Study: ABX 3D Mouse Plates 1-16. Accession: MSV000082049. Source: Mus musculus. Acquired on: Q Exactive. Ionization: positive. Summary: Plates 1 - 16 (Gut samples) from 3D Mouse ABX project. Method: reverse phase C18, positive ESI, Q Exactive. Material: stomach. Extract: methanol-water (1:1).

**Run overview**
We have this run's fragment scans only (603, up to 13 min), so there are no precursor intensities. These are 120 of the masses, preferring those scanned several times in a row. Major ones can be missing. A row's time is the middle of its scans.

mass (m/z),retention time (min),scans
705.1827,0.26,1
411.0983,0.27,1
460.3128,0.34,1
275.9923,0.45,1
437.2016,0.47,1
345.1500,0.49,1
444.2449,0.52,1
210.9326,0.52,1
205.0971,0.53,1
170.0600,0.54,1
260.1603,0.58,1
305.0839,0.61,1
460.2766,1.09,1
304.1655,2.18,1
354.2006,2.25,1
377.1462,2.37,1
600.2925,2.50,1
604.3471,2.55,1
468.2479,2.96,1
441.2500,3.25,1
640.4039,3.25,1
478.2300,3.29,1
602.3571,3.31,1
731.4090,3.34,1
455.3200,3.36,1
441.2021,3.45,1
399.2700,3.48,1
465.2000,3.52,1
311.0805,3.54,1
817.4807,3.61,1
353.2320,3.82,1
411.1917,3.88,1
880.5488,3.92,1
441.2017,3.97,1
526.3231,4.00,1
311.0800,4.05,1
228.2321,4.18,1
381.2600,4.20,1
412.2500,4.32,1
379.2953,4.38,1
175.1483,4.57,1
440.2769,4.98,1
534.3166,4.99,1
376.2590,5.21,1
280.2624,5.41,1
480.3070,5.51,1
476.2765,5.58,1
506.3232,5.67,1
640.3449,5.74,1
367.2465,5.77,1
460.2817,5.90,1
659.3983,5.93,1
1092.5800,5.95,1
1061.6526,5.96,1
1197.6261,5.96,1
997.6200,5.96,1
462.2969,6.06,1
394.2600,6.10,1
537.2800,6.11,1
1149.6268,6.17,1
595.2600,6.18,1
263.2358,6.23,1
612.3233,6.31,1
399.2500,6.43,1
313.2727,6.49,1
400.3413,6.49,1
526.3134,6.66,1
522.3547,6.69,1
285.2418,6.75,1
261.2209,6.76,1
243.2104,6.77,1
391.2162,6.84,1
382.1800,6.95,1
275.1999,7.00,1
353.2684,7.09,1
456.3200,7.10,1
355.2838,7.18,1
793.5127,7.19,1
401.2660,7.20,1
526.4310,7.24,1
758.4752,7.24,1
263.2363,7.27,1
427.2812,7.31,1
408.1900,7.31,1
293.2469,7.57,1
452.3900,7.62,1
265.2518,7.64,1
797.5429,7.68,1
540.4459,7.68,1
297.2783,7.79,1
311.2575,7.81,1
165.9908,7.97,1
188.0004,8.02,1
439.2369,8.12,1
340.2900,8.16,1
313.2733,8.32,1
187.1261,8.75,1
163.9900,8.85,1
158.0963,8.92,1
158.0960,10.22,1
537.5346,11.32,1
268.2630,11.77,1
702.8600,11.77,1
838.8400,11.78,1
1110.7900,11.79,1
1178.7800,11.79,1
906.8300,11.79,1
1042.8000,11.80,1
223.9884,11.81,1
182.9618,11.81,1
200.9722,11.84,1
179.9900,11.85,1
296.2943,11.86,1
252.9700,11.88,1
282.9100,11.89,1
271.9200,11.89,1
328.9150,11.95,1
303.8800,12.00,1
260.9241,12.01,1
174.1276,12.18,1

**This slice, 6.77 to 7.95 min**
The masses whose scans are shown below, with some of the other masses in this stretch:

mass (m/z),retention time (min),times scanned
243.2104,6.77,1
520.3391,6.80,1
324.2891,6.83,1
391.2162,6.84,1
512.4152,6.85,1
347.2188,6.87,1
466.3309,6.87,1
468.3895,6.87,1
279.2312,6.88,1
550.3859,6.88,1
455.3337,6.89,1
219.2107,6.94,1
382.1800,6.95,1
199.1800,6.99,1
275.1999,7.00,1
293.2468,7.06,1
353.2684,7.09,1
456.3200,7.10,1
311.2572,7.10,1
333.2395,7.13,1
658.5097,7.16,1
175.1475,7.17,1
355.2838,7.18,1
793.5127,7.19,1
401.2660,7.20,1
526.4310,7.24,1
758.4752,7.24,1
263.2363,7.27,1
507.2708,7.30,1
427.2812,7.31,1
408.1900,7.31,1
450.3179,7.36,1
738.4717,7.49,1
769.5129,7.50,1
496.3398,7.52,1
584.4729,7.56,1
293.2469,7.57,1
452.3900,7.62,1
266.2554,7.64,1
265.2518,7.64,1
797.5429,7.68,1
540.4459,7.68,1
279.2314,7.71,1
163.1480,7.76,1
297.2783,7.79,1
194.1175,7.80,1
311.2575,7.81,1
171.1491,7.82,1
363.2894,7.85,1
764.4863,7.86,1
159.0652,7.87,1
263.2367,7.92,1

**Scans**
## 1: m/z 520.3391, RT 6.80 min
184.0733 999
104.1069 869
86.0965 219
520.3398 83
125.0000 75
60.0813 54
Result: [M+H]+ of LPC 18:2, C26H50NO7P (rule-based lipid annotation). The chain is known only by its carbons and double bonds.

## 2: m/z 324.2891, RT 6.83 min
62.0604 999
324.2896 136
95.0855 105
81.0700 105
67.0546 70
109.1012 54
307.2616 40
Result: Lipid NAE 18:2 (C20H37NO2, [M+H]+); chains and positions are not fixed.

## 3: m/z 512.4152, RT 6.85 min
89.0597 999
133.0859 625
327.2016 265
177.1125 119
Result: Ion C26H58NO8+, likely [M+NH4]+ of C26H54O8; structure open.

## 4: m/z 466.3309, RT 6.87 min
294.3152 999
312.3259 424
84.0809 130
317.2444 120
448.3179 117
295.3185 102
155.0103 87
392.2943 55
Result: Ion C23H49NO6P+, likely [M+H]+ of C23H48NO6P; structure open.

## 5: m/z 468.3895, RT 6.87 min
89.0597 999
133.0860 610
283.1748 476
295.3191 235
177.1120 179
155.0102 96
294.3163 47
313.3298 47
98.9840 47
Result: Ion C24H54NO7+, likely [M+NH4]+ of C24H50O7; structure open. Class: Organooxygen compounds.
Ranked candidates for C24H50O7 [M+NH4]+:
Hexaethylene glycol monododecyl ether, CCCCCCCCCCCCOCCOCCOCCOCCOCCOCCO (15%)
CCCCCCCCCCC(C)OCCOCCOCCOCCOCCOCCO (in silico) (5%)
CCCCCCCC(CCCC)OCCOCCOCCOCCOCCOCCO (4%)
something else (76%)

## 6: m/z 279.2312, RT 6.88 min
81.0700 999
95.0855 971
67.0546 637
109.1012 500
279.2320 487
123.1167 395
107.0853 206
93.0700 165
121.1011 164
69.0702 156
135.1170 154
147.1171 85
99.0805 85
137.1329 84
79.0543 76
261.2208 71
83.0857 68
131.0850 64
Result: Ion formula C18H31O2+; adduct and structure open.

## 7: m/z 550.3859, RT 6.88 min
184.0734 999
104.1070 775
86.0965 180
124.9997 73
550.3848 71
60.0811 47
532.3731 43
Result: Lipid: LPC 20:1 (C28H56NO7P, [M+H]+).

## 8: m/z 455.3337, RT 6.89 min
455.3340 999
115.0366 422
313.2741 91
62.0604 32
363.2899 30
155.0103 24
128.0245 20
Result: Ion C24H48NaO6+, likely [M+Na]+ of C24H48O6; structure open.

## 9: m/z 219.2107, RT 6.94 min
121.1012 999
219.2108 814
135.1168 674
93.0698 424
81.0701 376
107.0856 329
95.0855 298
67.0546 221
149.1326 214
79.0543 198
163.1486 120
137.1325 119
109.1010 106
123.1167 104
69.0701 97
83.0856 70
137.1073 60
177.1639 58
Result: Ion formula C16H27+; adduct and structure open.

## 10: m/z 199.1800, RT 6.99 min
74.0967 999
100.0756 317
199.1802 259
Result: Ion C11H23N2O+, likely [M+H]+ of C11H22N2O; structure open. Class: Organic carbonic acids and derivatives.
Ranked candidates for C11H22N2O [M+H]+:
3-cyclohexyl-1,1-diethylurea, CCN(CC)C(=O)NC1CCCCC1 (20%)
something else (80%)

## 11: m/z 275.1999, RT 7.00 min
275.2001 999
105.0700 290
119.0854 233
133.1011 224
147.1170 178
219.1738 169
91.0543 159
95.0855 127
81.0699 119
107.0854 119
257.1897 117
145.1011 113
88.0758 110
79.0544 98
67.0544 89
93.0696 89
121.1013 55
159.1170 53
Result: Ion formula C18H27O2+; adduct and structure open.

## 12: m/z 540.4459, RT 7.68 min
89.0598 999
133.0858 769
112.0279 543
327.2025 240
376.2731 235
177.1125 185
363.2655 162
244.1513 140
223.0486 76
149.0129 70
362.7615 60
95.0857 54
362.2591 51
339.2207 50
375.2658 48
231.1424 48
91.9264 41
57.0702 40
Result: Tentative composition C28H62NO8+.
Ranked candidates for C28H58O8 [M+NH4]+:
CCCCCCCCCCCCCCOCCOCCOCCOCCOCCOCCOCCO (29%)
something else (71%)

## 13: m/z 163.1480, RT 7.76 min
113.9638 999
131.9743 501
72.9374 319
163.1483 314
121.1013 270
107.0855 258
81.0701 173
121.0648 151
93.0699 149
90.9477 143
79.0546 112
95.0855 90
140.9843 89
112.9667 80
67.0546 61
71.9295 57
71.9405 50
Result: Losses from the precursor: C3H6 to 121.1013, C4H8 to 107.0855. Tentative composition C12H19+. This scan alone may not settle the call. Some main peaks are unassigned, so the spectrum may be mixed.

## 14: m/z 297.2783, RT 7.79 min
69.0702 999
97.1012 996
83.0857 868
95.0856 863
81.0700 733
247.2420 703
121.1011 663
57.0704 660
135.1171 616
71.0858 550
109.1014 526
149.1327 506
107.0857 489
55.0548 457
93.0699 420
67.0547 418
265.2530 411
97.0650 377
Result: Losses from the precursor: CH4O to 265.2530. A weak lead: FA 18:1 methyl ester, C19H36O2, [M+H]+.

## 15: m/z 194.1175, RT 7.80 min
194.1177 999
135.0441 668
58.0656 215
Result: Losses from the precursor: C3H9N to 135.0441. Tentatively (4-carboxyphenyl)methyl-trimethylazanium, C[N+](C)(C)Cc1ccc(C(=O)O)cc1 (C11H16NO2, [M]+).
Ranked candidates for C11H16NO2 [M]+:
(4-carboxyphenyl)methyl-trimethylazanium, C[N+](C)(C)Cc1ccc(C(=O)O)cc1 (57%)
(3-carboxyphenyl)methyl-trimethylazanium, C[N+](C)(C)Cc1cccc(C(=O)O)c1 (6%)
something else (37%)

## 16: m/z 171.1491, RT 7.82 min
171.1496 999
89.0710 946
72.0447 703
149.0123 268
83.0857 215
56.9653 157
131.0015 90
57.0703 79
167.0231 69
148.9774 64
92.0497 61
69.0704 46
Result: Tentatively 3-Cyclohexyl-1,1-dimethylurea, CN(C)C(=O)NC1CCCCC1 (C9H18N2O, [M+H]+).
Ranked candidates for C9H18N2O [M+H]+:
3-Cyclohexyl-1,1-dimethylurea, CN(C)C(=O)NC1CCCCC1 (51%)
something else (49%)

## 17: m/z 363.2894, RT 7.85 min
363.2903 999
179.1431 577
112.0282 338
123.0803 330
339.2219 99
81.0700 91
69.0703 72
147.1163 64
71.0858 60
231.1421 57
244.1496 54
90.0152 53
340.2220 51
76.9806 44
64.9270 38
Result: Tentative composition C23H39O3+. This scan alone may not settle the call.

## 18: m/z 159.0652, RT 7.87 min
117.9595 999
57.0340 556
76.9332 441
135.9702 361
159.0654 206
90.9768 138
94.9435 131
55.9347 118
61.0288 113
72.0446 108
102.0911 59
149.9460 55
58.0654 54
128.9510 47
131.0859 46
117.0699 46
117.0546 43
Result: Tentative composition C7H11O4+. This scan alone may not settle the call.

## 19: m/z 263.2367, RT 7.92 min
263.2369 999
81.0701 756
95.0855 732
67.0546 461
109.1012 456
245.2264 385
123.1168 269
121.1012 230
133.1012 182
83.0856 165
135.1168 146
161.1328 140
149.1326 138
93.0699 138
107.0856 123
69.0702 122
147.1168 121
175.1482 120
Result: Losses from the precursor: H2O to 245.2264. Ion formula C18H31O+; adduct and structure open. Class: Fatty Acyls.

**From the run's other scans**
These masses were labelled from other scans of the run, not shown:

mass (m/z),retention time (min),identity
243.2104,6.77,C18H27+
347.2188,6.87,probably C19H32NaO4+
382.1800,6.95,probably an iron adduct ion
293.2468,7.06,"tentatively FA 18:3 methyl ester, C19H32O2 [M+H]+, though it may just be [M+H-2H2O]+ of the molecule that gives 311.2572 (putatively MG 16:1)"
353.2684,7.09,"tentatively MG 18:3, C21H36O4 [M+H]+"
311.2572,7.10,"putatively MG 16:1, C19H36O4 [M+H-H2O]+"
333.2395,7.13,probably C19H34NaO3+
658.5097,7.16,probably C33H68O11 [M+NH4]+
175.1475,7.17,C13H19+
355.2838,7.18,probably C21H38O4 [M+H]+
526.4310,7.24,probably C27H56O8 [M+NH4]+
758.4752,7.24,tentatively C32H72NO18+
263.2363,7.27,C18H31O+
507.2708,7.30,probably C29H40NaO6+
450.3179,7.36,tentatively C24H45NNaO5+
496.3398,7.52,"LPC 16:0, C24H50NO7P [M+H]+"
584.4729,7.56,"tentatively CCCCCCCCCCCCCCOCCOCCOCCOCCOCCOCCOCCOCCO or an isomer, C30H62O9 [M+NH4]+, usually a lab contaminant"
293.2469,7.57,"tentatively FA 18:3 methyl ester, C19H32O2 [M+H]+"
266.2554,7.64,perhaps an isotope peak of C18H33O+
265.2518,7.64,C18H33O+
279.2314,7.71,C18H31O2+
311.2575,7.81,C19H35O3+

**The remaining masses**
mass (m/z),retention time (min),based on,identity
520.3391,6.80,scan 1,"LPC 18:2, C26H50NO7P [M+H]+"
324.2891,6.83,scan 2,"NAE 18:2, C20H37NO2 [M+H]+"
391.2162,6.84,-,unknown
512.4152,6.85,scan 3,"probably C26H54O8 [M+NH4]+, in a PEG-type series, so probably a contaminant"
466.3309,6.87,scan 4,probably C23H48NO6P [M+H]+
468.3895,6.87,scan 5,"probably C24H50O7 [M+NH4]+, in a PEG-type series, so probably a contaminant"
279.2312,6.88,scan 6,C18H31O2+
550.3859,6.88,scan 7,"LPC 20:1, C28H56NO7P [M+H]+"
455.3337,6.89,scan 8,probably C24H48O6 [M+Na]+
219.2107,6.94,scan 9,C16H27+
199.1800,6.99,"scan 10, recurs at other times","probably C11H22N2O [M+H]+ (perhaps background, or a peak's tail)"
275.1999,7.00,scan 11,C18H27O2+
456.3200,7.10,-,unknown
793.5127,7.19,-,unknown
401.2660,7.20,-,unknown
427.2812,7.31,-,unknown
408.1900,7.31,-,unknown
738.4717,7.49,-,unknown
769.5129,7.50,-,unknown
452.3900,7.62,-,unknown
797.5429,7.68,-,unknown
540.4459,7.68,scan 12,"tentatively C28H62NO8+, in a PEG-type series, so probably a contaminant"
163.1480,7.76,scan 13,tentatively C12H19+ (the spectrum may be mixed)
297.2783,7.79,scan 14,"tentatively FA 18:1 methyl ester, C19H36O2 [M+H]+"
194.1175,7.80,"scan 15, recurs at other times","tentatively (4-carboxyphenyl)methyl-trimethylazanium, C11H16NO2 [M]+, usually a lab contaminant (perhaps background, or a peak's tail)"
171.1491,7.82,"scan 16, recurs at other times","tentatively 3-Cyclohexyl-1,1-dimethylurea, C9H18N2O [M+H]+ (perhaps background, or a peak's tail)"
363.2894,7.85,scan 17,tentatively C23H39O3+
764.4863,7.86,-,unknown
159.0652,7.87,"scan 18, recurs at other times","tentatively C7H11O4+ (perhaps background, or a peak's tail)"
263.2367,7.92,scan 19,C18H31O+